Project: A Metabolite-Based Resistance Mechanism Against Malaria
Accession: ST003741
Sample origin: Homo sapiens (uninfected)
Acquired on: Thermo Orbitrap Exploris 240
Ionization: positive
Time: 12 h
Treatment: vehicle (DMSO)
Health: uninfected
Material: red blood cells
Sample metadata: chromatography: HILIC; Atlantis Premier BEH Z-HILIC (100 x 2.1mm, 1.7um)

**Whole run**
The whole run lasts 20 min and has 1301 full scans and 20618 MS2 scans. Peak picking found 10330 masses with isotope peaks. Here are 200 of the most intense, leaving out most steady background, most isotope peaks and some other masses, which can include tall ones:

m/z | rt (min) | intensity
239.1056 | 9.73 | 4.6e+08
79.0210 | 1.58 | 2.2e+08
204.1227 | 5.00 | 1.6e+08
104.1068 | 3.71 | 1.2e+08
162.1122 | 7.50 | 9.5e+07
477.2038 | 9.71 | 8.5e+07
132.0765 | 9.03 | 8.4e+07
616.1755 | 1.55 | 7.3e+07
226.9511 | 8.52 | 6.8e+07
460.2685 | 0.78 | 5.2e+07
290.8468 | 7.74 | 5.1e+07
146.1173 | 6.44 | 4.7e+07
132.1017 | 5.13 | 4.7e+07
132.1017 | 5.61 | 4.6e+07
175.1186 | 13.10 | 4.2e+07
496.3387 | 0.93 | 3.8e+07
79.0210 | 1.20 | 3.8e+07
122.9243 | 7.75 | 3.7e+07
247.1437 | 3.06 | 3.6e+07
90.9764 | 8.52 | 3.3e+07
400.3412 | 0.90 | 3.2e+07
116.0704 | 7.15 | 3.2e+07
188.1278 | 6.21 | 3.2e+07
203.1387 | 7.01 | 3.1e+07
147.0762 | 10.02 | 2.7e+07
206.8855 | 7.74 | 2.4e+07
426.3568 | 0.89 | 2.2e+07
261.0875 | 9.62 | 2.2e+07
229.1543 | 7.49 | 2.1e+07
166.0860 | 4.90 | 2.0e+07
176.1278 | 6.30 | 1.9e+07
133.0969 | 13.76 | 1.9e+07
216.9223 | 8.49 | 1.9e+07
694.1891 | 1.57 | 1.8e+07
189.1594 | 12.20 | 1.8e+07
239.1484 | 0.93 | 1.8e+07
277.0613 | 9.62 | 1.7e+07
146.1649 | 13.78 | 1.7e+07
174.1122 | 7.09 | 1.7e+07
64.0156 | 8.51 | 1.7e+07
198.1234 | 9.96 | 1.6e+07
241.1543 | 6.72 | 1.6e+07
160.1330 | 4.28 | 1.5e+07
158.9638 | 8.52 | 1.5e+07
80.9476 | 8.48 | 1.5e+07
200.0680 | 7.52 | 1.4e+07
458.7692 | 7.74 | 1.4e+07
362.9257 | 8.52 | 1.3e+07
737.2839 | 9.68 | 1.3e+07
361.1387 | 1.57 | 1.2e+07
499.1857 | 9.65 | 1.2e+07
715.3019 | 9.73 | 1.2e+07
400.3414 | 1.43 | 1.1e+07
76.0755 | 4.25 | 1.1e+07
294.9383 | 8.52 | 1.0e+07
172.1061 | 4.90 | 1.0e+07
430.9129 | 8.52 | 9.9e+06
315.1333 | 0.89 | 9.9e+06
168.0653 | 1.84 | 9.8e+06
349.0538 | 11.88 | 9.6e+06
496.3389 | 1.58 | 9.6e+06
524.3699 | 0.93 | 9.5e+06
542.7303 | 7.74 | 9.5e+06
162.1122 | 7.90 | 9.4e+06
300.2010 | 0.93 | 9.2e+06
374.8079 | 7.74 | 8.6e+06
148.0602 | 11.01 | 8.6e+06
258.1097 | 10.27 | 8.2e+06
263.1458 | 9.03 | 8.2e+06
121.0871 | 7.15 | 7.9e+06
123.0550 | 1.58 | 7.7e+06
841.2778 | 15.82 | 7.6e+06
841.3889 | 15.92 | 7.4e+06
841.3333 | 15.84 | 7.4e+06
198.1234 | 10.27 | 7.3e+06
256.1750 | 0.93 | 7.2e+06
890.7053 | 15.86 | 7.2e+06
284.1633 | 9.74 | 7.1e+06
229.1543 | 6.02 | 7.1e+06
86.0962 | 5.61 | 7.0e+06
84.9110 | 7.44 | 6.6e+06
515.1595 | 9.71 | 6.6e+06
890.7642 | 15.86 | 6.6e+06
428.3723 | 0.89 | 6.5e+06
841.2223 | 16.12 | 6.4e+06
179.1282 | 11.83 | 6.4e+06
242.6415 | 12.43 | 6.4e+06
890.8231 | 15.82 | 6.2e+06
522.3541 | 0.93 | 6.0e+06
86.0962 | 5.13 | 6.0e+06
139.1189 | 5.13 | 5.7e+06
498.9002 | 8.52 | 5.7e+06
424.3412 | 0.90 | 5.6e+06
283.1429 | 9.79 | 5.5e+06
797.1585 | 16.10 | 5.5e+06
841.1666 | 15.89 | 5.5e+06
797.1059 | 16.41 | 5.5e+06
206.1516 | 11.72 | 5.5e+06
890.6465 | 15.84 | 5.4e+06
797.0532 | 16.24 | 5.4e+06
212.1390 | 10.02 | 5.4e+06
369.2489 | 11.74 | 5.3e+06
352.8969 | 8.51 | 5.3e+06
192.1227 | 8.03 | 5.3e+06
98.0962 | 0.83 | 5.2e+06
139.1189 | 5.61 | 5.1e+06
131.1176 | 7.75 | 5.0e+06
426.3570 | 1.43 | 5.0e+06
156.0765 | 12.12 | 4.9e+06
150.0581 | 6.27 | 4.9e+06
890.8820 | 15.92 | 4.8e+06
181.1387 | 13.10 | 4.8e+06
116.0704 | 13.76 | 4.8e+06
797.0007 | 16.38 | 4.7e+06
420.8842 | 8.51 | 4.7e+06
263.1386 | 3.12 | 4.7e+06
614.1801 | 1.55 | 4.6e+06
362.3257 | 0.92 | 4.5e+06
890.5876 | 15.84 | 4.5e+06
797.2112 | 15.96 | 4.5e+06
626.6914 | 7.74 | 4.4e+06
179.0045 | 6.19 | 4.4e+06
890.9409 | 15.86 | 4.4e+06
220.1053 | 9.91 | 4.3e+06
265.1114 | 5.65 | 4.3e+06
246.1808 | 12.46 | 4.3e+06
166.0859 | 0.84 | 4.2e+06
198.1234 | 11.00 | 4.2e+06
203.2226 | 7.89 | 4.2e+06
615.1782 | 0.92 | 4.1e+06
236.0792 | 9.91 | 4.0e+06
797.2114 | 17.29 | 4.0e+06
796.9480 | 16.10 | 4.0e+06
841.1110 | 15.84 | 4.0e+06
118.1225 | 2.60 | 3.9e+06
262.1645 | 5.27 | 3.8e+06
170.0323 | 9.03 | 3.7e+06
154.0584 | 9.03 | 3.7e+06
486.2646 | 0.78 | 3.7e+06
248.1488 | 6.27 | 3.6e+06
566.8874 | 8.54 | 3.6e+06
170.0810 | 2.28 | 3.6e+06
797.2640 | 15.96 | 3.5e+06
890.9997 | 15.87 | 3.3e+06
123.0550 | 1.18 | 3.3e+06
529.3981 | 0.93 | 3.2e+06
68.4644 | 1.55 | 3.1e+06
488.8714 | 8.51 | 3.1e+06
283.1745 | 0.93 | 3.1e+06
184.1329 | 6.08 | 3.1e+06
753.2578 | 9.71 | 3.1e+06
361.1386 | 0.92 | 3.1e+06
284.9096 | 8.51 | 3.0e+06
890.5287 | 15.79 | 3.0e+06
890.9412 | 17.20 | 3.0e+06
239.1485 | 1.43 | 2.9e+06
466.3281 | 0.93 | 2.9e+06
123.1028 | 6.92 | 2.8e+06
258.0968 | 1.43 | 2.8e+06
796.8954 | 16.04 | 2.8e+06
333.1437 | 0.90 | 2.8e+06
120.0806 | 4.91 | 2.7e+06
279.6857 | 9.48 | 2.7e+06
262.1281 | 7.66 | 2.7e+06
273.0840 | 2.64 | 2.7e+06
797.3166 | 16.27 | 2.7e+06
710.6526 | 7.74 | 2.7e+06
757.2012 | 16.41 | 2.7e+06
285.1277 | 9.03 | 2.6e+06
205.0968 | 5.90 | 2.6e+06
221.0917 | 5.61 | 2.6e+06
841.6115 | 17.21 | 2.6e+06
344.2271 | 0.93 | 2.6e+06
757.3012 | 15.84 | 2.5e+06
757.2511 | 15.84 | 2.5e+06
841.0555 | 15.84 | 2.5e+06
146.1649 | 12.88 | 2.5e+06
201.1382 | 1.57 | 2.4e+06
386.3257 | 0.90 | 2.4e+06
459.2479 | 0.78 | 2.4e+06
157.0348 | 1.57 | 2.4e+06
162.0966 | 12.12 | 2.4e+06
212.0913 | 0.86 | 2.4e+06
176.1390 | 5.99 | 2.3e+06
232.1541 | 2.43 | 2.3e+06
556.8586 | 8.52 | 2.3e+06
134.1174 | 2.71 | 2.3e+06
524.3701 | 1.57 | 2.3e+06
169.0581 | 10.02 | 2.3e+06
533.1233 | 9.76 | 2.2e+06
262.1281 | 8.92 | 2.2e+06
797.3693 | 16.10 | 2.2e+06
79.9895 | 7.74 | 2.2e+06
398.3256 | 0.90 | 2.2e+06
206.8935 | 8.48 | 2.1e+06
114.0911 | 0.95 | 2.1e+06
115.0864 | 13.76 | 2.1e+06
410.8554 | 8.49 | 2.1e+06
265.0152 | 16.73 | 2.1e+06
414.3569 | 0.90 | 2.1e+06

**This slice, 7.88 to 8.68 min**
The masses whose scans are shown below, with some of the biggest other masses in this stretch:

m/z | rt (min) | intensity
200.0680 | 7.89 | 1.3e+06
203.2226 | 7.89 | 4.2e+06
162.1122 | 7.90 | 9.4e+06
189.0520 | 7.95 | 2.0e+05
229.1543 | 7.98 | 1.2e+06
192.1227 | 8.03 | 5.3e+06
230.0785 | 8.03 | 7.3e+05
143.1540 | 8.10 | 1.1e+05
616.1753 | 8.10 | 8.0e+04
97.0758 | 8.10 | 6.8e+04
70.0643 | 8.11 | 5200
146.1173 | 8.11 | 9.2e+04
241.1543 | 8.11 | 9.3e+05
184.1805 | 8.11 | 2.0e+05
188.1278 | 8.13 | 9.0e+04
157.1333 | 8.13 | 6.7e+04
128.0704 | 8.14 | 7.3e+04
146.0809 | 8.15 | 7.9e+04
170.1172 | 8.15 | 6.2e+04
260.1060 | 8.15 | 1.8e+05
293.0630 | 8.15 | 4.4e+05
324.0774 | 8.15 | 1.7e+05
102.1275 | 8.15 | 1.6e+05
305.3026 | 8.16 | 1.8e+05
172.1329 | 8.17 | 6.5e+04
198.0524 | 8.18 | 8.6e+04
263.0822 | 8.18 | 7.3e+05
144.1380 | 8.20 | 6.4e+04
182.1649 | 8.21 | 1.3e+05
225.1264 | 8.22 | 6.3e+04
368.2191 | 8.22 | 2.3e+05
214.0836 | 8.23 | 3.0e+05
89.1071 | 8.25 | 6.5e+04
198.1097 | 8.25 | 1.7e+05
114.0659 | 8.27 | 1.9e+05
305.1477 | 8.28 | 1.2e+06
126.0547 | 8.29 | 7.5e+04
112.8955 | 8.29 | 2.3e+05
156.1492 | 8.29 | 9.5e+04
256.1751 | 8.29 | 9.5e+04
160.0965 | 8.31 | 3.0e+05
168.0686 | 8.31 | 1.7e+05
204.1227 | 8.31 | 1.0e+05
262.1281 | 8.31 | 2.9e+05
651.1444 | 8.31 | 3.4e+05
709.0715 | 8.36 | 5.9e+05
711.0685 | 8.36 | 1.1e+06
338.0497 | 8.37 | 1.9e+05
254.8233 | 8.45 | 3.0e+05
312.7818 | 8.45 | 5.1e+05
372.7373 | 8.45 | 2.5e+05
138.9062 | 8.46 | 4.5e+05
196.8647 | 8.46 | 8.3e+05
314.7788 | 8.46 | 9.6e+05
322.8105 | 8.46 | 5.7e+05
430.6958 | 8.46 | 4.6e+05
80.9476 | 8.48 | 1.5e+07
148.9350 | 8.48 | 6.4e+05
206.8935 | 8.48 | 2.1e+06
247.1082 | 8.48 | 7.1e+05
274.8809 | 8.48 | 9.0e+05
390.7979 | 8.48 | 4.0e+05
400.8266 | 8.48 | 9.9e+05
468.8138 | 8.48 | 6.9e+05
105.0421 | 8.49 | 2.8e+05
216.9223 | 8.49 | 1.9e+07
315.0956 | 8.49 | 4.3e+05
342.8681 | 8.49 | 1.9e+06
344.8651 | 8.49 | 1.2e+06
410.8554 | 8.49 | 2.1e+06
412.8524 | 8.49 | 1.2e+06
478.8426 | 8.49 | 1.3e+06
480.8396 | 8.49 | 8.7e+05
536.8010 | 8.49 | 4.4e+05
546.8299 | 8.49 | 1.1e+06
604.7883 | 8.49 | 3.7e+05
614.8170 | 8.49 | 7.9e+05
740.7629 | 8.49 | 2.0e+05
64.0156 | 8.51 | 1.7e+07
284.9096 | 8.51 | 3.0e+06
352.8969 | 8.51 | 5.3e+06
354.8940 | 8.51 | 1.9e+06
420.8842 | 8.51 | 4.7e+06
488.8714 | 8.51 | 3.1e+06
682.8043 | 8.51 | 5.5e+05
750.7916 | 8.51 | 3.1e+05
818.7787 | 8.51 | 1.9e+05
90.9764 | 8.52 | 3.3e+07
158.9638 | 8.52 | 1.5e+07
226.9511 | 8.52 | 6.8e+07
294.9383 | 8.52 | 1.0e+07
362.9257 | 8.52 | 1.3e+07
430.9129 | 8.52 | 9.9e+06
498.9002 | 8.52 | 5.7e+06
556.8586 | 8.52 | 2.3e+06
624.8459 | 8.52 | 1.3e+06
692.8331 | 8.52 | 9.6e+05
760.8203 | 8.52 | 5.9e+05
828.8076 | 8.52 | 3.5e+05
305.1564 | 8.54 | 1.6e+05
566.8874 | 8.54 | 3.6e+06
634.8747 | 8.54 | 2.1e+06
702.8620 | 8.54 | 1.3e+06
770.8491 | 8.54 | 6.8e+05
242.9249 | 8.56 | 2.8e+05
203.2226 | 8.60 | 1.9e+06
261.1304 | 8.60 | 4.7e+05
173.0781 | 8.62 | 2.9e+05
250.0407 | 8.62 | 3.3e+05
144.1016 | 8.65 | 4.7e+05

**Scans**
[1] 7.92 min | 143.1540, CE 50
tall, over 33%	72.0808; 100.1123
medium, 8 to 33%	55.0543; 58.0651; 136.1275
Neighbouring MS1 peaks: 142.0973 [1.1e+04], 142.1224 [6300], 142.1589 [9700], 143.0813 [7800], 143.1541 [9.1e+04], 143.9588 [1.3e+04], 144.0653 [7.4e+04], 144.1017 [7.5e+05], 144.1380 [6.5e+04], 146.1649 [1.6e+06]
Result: Ion C8H19N2+, likely [M+H]+ of C8H18N2; structure open. Estimated probability 0.84.
Fragment ions:
  100.1123 = C6H14N+ (loss of C2H5N)
  72.0808 = C4H10N+ (loss of C4H9N)
  58.0651 = C3H8N+ (loss of C5H11N)
  55.0543 = C4H7+ (loss of C4H12N2)

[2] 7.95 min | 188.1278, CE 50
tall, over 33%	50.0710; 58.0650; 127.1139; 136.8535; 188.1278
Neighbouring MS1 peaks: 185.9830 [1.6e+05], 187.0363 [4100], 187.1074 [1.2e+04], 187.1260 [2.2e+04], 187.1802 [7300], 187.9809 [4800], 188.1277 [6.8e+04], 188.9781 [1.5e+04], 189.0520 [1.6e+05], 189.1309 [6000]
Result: Best ion formula, uncertain: C9H18NO3+.

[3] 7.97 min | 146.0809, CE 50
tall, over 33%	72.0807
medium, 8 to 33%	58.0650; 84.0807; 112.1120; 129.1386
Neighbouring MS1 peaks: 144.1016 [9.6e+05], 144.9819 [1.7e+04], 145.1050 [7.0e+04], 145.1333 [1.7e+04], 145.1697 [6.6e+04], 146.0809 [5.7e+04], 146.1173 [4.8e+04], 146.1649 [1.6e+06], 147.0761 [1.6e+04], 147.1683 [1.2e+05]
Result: Ion C6H12NO3+, likely [M+H]+ of C6H11NO3; structure open. Estimated probability 0.97. Likely class: Carboxylic acids and derivatives.
Fragment ions:
  84.0807 = C5H10N+ (loss of CH2O3)
  72.0807 = C4H10N+ (loss of C2H2O3)
  58.0650 = C3H8N+ (loss of C3H4O3)

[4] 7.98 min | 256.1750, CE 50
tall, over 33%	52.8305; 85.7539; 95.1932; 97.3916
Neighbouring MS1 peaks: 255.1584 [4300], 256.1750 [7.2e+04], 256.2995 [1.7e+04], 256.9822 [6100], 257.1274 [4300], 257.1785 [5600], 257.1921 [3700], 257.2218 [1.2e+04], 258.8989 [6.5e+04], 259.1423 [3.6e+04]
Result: Ion formula C10H26NO6+; adduct and structure open. Another ion of the same compound would help confirm this. Much of the strong signal is not assigned to this ion.

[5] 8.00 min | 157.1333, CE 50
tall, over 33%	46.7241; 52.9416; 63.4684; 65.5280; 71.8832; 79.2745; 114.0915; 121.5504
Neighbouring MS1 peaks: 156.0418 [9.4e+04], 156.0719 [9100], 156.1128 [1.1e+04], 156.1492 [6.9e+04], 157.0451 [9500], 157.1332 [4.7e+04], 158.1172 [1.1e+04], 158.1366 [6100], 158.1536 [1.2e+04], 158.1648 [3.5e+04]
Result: Ion C8H17N2O+, likely [M+H]+ of C8H16N2O; structure open. Much of the strong signal is not assigned to this ion.

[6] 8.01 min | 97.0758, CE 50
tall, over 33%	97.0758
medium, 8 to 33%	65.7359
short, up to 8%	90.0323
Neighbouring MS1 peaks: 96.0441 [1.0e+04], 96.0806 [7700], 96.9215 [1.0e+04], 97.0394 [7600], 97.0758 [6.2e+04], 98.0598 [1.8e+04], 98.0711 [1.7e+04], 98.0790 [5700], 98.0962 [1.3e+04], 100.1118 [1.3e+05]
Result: Best ion formula, uncertain: C5H9N2+. A better scan would help confirm this.

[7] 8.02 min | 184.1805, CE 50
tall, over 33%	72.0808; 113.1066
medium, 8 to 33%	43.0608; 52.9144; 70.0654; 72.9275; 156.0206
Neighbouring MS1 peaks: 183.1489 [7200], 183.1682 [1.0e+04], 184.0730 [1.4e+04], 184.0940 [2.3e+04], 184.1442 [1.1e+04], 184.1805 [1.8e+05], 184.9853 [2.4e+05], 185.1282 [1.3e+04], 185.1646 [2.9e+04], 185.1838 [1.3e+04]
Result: Best ion formula, uncertain: C10H22N3+. Estimated probability 0.86.
Fragment ions:
  113.1066 = C6H13N2+ (loss of C4H9N)
  72.0808 = C4H10N+ (loss of C6H12N2)
  70.0654 = C4H8N+ (loss of C6H14N2)

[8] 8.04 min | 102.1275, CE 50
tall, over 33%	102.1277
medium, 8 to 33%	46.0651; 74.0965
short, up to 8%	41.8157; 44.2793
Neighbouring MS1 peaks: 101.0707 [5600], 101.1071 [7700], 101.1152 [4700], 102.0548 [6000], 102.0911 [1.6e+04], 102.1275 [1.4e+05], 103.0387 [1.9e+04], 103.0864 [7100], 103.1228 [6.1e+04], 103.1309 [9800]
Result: Ion C6H16N+, likely [M+H]+ of C6H15N; structure open. Estimated probability 0.79. Likely class: Organonitrogen compounds. A better scan would help confirm this.
Fragment ions:
  102.1277 = C6H16N+ precursor
  74.0965 = C4H12N+ (loss of C2H4)
  46.0651 = C2H8N+ (loss of C4H8)
Candidates for C6H15N [M+H]+, with the chance of each:
  44% Triethylamine, CCN(CC)CC
  6% hexylamine, CCCCCCN
  50% other

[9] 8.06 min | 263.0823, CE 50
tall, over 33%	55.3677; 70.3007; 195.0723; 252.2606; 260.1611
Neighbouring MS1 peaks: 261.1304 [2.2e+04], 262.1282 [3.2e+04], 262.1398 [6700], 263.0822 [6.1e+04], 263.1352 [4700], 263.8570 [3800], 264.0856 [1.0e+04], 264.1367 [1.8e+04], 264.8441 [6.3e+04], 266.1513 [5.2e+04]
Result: Best ion formula, uncertain: C8H20KN2O3S+. Another ion of the same compound would help confirm this. Much of the strong signal is not assigned to this ion.

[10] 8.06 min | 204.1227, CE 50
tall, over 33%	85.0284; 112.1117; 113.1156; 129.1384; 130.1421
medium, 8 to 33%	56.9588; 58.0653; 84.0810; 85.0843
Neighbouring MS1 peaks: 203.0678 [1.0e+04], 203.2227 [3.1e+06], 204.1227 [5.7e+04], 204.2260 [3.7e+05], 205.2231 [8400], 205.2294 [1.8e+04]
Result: Ion formula C9H18NO4+; adduct and structure open. Much of the strong signal is not assigned to this ion. The spectrum may be mixed.

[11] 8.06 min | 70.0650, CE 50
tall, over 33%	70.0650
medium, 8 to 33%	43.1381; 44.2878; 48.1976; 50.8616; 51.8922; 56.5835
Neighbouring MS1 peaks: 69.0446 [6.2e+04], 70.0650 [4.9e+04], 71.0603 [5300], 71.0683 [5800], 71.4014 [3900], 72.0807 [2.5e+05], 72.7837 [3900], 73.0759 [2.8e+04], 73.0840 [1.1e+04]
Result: Ion formula C4H8N+; adduct and structure open. Another ion of the same compound would help confirm this.

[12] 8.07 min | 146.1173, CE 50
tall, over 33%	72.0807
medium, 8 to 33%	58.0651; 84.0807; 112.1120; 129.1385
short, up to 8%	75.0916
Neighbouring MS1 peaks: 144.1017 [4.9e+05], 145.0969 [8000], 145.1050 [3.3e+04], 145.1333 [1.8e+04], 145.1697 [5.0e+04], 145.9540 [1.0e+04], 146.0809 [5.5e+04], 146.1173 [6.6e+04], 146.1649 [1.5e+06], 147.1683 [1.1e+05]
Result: Ion formula C7H16NO2+; adduct and structure open. Estimated probability 1.00. Likely class: Carboxylic acids and derivatives.
Fragment ions:
  84.0807 = C5H10N+ (loss of C2H6O2)
  72.0807 = C4H10N+ (loss of C3H6O2)
  58.0651 = C3H8N+ (loss of C4H8O2)

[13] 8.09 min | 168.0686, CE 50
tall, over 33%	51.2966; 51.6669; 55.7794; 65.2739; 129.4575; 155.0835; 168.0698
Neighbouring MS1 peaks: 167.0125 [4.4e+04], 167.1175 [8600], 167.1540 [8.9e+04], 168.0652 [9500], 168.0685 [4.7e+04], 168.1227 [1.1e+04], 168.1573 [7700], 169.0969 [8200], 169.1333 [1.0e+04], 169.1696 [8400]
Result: Best ion formula, uncertain: C5H14NO3S+. A better scan would help confirm this. Much of the strong signal is not assigned to this ion.

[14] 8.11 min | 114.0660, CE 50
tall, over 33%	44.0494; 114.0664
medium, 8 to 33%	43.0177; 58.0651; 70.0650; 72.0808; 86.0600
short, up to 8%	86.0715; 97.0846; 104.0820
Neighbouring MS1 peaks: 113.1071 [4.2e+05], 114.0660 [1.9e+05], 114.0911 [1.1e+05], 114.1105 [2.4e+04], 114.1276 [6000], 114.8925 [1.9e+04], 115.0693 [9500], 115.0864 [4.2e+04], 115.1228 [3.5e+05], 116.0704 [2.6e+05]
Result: [M+H]+ of C4H7N3O, probably Creatinine, CN1CC(=O)NC1=N. Estimated probability 0.87. Likely class: Carboxylic acids and derivatives.
Fragment ions:
  114.0664 = C4H8N3O+ precursor
  86.0715 = C3H8N3+ (loss of CO)
  58.0651 = C3H8N+ (loss of CN2O)
  44.0494 = C2H6N+ (loss of C2H2N2O)
  43.0177 = C2H3O+ (loss of C2H5N3)
Candidates for C4H7N3O [M+H]+, with the chance of each:
  87% Creatinine, CN1CC(=O)NC1=N
  13% other

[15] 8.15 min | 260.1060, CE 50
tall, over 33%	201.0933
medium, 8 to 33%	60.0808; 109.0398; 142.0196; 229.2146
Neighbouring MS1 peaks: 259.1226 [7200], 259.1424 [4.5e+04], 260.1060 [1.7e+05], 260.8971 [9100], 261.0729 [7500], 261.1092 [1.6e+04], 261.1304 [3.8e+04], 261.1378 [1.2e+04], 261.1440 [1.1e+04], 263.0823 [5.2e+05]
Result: C10H18N3O3S+ fits the precursor's mass; [M+H]+ of C10H17N3O3S. Structure not assigned.
Fragment ions:
  142.0196 = C5H6N2OS+•
  109.0398 = C5H5N2O+ (loss of C5H13NO2S)
  60.0808 = C3H10N+

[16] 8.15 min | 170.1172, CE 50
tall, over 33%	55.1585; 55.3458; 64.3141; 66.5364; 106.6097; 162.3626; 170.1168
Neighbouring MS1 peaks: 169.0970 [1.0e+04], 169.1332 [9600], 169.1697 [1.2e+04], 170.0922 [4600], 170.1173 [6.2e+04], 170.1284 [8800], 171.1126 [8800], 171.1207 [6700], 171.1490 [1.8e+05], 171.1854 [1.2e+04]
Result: Best ion formula, uncertain: C9H16NO2+. A better scan would help confirm this. Much of the strong signal is not assigned to this ion.

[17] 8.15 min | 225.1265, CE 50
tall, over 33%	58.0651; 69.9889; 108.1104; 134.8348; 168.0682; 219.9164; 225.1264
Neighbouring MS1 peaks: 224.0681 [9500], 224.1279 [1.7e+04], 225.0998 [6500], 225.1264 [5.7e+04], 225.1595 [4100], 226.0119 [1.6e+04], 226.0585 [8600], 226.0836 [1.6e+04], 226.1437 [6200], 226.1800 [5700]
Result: Ion formula C8H21N2O3S+; adduct and structure open. A better scan would help confirm this. Much of the strong signal is not assigned to this ion.

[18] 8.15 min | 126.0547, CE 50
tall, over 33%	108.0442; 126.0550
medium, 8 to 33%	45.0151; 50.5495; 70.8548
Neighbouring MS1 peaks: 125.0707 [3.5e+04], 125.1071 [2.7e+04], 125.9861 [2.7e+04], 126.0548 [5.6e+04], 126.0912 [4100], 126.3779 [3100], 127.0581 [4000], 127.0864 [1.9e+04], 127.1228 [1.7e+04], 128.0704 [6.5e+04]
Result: Ion C6H8NO2+, likely [M+H]+ of C6H7NO2; structure open. A better scan would help confirm this. Estimated probability 0.74.
Fragment ions:
  126.0550 = C6H8NO2+ precursor
  108.0442 = C6H6NO+ (loss of H2O)

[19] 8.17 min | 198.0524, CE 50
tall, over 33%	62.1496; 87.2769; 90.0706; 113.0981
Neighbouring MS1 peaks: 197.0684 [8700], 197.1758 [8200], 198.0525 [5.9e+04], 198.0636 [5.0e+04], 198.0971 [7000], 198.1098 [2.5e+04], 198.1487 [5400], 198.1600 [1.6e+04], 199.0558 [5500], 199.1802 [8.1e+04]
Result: Ion formula C7H13KNO3+; adduct and structure open. Another ion of the same compound would help confirm this. Much of the strong signal is not assigned to this ion. The spectrum may be mixed.

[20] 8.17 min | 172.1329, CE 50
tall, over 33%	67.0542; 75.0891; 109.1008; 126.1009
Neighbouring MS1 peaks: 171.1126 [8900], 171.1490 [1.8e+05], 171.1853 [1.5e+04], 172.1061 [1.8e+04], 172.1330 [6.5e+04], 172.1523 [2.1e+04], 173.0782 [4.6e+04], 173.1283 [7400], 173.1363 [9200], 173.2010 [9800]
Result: Ion formula C9H18NO2+; adduct and structure open. Much of the strong signal is not assigned to this ion.

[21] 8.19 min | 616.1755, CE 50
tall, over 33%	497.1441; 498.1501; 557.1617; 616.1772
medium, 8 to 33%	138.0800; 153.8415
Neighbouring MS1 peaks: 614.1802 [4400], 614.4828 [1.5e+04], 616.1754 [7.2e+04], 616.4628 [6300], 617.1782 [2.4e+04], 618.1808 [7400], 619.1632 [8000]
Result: Candidate ion formulas, none certain: C24H36NNaO14P+ 0.09. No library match.

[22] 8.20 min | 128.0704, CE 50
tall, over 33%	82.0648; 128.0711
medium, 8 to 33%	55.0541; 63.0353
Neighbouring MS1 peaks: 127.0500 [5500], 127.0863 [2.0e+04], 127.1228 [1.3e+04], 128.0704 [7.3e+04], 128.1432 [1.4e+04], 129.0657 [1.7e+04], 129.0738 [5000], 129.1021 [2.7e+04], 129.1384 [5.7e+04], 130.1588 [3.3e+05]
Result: Ion C6H10NO2+, likely [M+H]+ of C6H9NO2; structure open. Estimated probability 0.77.
Fragment ions:
  128.0711 = C6H10NO2+ precursor
  82.0648 = C5H8N+ (loss of CH2O2)
  55.0541 = C4H7+ (loss of C2H3NO2)
Candidates for C6H9NO2 [M+H]+, with the chance of each:
  20% 2,3,4,5-tetrahydropyridine-2-carboxylic acid, O=C(O)C1CCCC=N1
  11% 4-Methylene-proline, C=C1CNC(C(=O)O)C1
  69% other

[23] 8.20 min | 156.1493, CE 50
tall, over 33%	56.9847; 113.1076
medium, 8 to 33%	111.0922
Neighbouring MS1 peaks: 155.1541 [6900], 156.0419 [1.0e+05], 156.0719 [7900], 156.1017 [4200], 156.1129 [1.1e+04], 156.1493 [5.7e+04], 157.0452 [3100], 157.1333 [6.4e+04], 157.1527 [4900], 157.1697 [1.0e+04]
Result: Ion C8H18N3+, likely [M+H]+ of C8H17N3; structure open. Estimated probability 0.77. The spectrum may be mixed.
Fragment ions:
  113.1076 = C6H13N2+ (loss of C2H5N)
  111.0922 = C6H11N2+ (loss of C2H7N)
Candidates for C8H17N3 [M+H]+, with the chance of each:
  37% 1-Ethyl-3-(3-dimethylaminopropyl)carbodiimide, CCN=C=NCCCN(C)C
  4% 2-(2-propyl-4,5-dihydroimidazol-1-yl)ethanamine, CCCC1=NCCN1CCN
  59% other

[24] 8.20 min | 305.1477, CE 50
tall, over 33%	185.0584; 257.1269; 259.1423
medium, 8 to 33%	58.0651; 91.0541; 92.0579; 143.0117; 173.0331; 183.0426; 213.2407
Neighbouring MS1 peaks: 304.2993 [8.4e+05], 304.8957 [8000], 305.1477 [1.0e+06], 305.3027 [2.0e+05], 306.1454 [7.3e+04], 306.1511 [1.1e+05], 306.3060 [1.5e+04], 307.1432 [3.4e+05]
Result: Neutral losses: CH2O2 to 259.1423. Fragments with one fitting formula: 91.0541 C7H7+, 58.0651 C3H8N+. Often a marker: 91.0541 (benzyl or tropylium); isomers are possible. No formula scored well. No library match.

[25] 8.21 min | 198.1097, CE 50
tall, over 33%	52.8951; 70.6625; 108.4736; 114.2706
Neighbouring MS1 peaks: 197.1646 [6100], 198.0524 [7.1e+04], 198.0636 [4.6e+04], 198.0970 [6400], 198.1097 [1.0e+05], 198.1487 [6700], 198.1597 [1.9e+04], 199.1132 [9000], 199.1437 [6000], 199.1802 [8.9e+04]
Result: Ion formula C8H17NNaO3+; adduct and structure open. Another ion of the same compound would help confirm this. Much of the strong signal is not assigned to this ion. The spectrum may be mixed.

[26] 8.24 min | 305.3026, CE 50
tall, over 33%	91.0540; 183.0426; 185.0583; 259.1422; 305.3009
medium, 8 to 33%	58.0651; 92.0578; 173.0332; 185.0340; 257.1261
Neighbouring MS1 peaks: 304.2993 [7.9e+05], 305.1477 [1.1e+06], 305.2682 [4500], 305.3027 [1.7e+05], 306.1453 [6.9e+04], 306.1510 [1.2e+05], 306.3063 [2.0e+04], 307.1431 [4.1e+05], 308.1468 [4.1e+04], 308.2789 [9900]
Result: Ion formula C21H38N+; adduct and structure open. The selected precursor is its M+1 isotope peak. The spectrum may be mixed.

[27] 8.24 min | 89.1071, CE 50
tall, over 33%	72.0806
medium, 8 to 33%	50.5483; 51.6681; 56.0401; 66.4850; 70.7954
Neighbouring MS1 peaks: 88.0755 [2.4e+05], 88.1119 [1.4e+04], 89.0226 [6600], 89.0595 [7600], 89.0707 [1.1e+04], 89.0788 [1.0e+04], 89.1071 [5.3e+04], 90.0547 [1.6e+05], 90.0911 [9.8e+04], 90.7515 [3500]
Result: Ion formula C4H13N2+; adduct and structure open. Much of the strong signal is not assigned to this ion.

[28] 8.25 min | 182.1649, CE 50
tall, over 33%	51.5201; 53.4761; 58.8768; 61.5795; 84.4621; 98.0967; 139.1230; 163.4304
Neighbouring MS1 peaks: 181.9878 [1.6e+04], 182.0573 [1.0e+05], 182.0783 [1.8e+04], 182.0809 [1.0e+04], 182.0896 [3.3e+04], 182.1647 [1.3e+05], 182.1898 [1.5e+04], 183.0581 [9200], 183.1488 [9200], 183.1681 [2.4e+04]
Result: Ion formula C10H20N3+; adduct and structure open. Much of the strong signal is not assigned to this ion. The spectrum may be mixed.

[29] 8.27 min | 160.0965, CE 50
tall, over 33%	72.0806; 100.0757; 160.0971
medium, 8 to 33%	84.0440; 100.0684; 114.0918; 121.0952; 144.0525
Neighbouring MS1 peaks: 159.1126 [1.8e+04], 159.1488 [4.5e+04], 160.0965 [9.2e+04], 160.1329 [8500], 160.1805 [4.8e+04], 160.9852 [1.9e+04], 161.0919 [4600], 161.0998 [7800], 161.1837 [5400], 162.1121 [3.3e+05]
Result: Ion C7H14NO3+, likely [M+H]+ of C7H13NO3; structure open. Estimated probability 0.94.
Fragment ions:
  160.0971 = C7H14NO3+ precursor
  114.0918 = C6H12NO+ (loss of CH2O2)
  100.0757 = C5H10NO+ (loss of C2H4O2)
  84.0440 = C4H6NO+ (loss of C3H8O2)
  72.0806 = C4H10N+ (loss of C3H4O3)

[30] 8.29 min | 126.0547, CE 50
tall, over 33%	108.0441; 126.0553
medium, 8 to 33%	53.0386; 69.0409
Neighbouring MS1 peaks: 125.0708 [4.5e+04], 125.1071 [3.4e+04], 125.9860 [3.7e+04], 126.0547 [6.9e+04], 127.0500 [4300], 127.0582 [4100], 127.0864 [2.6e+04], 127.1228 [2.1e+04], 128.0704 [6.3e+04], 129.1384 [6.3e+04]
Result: Ion formula C6H8NO2+; adduct and structure open. Estimated probability 0.99.
Fragment ions:
  126.0553 = C6H8NO2+ precursor
  108.0441 = C6H6NO+ (loss of H2O)
  53.0386 = C4H5+ (loss of C2H3NO2)
Candidates for C6H7NO2 [M+H]+, with the chance of each:
  8% 6-(hydroxymethyl)pyridin-3-ol, OCc1ccc(O)cn1
  4% 3-Hydroxypyridine-2-methanol, OCc1ncccc1O
  88% other

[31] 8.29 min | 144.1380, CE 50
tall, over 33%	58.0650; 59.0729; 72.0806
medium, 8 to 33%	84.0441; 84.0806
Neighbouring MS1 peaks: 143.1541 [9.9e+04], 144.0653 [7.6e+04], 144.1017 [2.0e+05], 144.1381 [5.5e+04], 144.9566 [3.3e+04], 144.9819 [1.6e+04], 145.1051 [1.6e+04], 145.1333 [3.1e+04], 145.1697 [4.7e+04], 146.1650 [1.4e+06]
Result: Ion formula C8H18NO+; adduct and structure open. Estimated probability 1.00.
Fragment ions:
  84.0806 = C5H10N+ (loss of C3H8O)
  72.0806 = C4H10N+ (loss of C4H8O)
  58.0650 = C3H8N+ (loss of C5H10O)
Candidates for C8H18NO [M]+, with the chance of each:
  7% Butyro-betaine, CCCC(=O)C[N+](C)(C)C
  3% CC(=O)C(C)C[N+](C)(C)C (in silico)
  3% CCC(=O)C(C)[N+](C)(C)C (in silico)
  87% other

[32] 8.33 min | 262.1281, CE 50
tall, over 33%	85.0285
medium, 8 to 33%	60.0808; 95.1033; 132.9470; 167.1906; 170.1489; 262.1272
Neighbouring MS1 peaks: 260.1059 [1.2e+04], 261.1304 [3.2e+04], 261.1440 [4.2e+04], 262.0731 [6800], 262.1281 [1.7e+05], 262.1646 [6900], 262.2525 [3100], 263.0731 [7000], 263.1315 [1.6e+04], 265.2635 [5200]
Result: Fragments are those of a acylcarnitine. Mass fits CAR 4:1;O2, C11H19NO6, as [M+H]+. Only the carbons, unsaturation and extra oxygens of the chain are known.
Fragment ions:
  262.1272 = C11H20NO6+ precursor
  85.0285 = C4H5O2+ (loss of C7H15NO4)
  60.0808 = C3H10N+

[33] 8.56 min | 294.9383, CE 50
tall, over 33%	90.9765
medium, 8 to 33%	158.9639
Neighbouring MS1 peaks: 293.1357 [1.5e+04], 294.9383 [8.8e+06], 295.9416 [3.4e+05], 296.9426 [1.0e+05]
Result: Reads as salt cluster ion. Estimated probability 0.80.

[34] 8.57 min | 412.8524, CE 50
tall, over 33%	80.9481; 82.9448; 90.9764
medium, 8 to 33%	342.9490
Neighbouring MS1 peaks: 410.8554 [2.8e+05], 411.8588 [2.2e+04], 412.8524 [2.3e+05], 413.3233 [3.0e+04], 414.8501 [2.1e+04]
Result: Reads as inorganic or metal-containing ion. A better scan would help confirm this. Estimated probability 0.78.

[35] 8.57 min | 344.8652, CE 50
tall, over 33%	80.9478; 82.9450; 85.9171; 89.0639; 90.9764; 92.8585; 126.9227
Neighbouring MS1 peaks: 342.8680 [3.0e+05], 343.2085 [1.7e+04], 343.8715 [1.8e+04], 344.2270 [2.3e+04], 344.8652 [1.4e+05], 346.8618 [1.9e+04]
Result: Reads as inorganic or metal-containing ion. A better scan would help confirm this. Estimated probability 0.78.

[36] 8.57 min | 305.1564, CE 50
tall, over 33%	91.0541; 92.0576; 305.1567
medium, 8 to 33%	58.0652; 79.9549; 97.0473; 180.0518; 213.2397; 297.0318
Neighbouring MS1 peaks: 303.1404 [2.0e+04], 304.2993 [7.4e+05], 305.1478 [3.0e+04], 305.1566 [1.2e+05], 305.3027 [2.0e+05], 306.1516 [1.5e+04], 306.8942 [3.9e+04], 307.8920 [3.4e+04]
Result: Fragments with one fitting formula: 91.0541 C7H7+, 58.0652 C3H8N+. Often a marker: 91.0541 (benzyl or tropylium); isomers are possible. No formula scored well. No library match. The spectrum may be mixed.

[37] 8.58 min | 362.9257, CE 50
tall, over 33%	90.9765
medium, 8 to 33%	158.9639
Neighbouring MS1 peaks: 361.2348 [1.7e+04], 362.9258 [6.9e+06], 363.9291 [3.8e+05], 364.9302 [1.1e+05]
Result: Reads as salt cluster ion. Estimated probability 0.94.

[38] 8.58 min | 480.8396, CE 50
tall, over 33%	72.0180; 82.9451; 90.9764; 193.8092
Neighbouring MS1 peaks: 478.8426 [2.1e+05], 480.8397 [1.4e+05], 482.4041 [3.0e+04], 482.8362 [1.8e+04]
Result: Reads as inorganic or metal-containing ion. Estimated probability 0.65.

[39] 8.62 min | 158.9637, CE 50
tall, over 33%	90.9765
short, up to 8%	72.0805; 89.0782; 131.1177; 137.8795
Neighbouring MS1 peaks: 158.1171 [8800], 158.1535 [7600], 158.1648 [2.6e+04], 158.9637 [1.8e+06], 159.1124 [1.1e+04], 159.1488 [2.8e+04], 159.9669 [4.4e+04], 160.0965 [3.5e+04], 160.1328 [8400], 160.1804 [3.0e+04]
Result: Reads as salt cluster ion. Estimated probability 0.65.

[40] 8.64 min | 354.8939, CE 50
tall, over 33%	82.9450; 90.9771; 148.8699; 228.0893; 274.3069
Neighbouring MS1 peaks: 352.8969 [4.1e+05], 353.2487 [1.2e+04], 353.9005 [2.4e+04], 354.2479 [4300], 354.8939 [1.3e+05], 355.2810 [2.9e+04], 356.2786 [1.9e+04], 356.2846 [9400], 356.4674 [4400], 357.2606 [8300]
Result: Reads as inorganic or metal-containing ion. Estimated probability 0.65.

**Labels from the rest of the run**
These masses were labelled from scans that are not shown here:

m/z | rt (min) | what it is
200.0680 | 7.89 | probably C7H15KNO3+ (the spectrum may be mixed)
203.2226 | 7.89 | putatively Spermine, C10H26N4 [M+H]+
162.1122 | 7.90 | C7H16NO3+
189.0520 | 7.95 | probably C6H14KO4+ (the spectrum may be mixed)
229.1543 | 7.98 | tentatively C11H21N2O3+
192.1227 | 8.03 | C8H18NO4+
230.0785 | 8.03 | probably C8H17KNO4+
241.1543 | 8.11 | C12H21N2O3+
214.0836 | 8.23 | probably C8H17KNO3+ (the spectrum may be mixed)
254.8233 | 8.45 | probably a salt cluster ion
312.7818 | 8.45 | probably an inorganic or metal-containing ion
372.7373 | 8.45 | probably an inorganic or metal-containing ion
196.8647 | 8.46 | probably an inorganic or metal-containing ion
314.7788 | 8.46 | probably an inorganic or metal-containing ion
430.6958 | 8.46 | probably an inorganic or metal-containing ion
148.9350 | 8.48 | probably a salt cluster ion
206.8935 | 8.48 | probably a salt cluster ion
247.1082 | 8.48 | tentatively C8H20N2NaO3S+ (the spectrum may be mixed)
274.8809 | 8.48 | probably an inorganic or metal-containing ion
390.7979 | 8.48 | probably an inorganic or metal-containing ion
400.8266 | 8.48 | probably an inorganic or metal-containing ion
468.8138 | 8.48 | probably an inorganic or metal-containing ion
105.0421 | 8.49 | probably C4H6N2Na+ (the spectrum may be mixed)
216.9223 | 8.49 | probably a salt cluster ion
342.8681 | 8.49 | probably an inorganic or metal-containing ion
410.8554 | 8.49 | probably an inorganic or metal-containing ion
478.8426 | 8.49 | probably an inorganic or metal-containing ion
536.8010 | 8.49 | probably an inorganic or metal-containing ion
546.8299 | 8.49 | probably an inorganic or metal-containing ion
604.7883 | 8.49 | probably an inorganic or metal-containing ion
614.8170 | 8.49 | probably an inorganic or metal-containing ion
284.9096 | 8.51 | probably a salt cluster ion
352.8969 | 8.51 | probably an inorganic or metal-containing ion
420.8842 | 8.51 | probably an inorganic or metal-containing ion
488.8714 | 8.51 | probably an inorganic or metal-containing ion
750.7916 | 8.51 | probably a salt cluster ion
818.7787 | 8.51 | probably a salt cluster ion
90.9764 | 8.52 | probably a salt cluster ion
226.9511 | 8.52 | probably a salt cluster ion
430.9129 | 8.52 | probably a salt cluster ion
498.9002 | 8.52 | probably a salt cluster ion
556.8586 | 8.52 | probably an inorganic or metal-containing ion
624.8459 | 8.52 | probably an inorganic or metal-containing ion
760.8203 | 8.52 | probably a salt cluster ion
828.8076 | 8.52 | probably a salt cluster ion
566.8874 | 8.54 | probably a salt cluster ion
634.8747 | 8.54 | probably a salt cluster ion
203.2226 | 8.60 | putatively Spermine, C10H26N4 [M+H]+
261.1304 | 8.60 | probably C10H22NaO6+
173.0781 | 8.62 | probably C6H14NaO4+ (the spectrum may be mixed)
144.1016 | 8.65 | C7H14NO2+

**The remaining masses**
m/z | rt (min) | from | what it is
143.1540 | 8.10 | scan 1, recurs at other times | probably C8H18N2 [M+H]+ (perhaps background, or a peak's tail)
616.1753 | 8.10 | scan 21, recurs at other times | not assigned (perhaps background, or a peak's tail)
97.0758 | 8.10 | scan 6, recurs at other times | tentatively C5H9N2+ (perhaps background, or a peak's tail)
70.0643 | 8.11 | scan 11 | probably C4H8N+
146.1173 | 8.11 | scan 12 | C7H16NO2+
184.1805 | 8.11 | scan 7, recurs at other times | tentatively C10H22N3+ (perhaps background, or a peak's tail)
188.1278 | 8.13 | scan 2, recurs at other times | tentatively C9H18NO3+ (perhaps background, or a peak's tail)
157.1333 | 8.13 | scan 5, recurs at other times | probably C8H16N2O [M+H]+ (the spectrum may be mixed) (perhaps background, or a peak's tail)
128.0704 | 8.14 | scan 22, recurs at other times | probably C6H9NO2 [M+H]+ (perhaps background, or a peak's tail)
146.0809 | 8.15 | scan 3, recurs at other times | probably C6H11NO3 [M+H]+ (perhaps background, or a peak's tail)
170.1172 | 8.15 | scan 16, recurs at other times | tentatively C9H16NO2+ (the spectrum may be mixed) (perhaps background, or a peak's tail)
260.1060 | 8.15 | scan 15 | probably C10H17N3O3S [M+H]+
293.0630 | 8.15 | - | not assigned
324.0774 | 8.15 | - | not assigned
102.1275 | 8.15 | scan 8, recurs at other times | probably C6H15N [M+H]+ (perhaps background, or a peak's tail)
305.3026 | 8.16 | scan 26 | perhaps an isotope peak of C21H38N+
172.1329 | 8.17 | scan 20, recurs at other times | probably C9H18NO2+ (the spectrum may be mixed) (perhaps background, or a peak's tail)
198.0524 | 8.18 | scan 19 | probably C7H13KNO3+ (the spectrum may be mixed)
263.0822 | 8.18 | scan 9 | tentatively C8H20KN2O3S+ (the spectrum may be mixed)
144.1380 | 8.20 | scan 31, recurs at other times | C8H18NO+ (perhaps background, or a peak's tail)
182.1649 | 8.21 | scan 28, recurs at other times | probably C10H20N3+ (the spectrum may be mixed) (perhaps background, or a peak's tail)
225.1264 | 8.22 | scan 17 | probably C8H21N2O3S+ (the spectrum may be mixed)
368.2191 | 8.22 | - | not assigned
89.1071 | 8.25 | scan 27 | probably C4H13N2+ (the spectrum may be mixed)
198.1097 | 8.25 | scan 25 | probably C8H17NNaO3+ (the spectrum may be mixed)
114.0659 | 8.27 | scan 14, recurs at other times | likely Creatinine, C4H7N3O [M+H]+ (perhaps background, or a peak's tail)
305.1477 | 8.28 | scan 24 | not assigned
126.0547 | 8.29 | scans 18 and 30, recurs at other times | probably C6H7NO2 [M+H]+ (perhaps background, or a peak's tail)
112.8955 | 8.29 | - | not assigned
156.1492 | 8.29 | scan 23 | probably C8H17N3 [M+H]+ (the spectrum may be mixed)
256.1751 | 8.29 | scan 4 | probably C10H26NO6+ (the spectrum may be mixed)
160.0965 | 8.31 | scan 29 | probably C7H13NO3 [M+H]+
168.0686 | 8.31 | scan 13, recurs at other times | tentatively C5H14NO3S+ (the spectrum may be mixed) (perhaps background, or a peak's tail)
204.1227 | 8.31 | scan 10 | probably C9H18NO4+ (the spectrum may be mixed)
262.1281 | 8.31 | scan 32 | CAR 4:1;O2, C11H19NO6 [M+H]+
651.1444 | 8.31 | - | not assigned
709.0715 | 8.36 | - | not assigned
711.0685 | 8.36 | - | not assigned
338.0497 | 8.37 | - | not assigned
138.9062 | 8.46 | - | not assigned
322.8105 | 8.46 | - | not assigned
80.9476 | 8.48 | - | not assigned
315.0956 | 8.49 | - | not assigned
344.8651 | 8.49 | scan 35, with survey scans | probably an isotope peak of 342.8681
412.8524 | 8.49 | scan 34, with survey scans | probably an isotope peak of 410.8554
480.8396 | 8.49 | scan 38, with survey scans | probably an isotope peak of 478.8426
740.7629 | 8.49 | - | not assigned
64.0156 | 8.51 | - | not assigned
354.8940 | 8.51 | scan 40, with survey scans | probably an isotope peak of 352.8969
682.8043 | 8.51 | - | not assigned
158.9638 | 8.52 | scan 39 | probably a salt cluster ion
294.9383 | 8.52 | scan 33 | probably a salt cluster ion
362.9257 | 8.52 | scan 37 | probably a salt cluster ion
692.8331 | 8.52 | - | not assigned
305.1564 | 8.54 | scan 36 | not assigned
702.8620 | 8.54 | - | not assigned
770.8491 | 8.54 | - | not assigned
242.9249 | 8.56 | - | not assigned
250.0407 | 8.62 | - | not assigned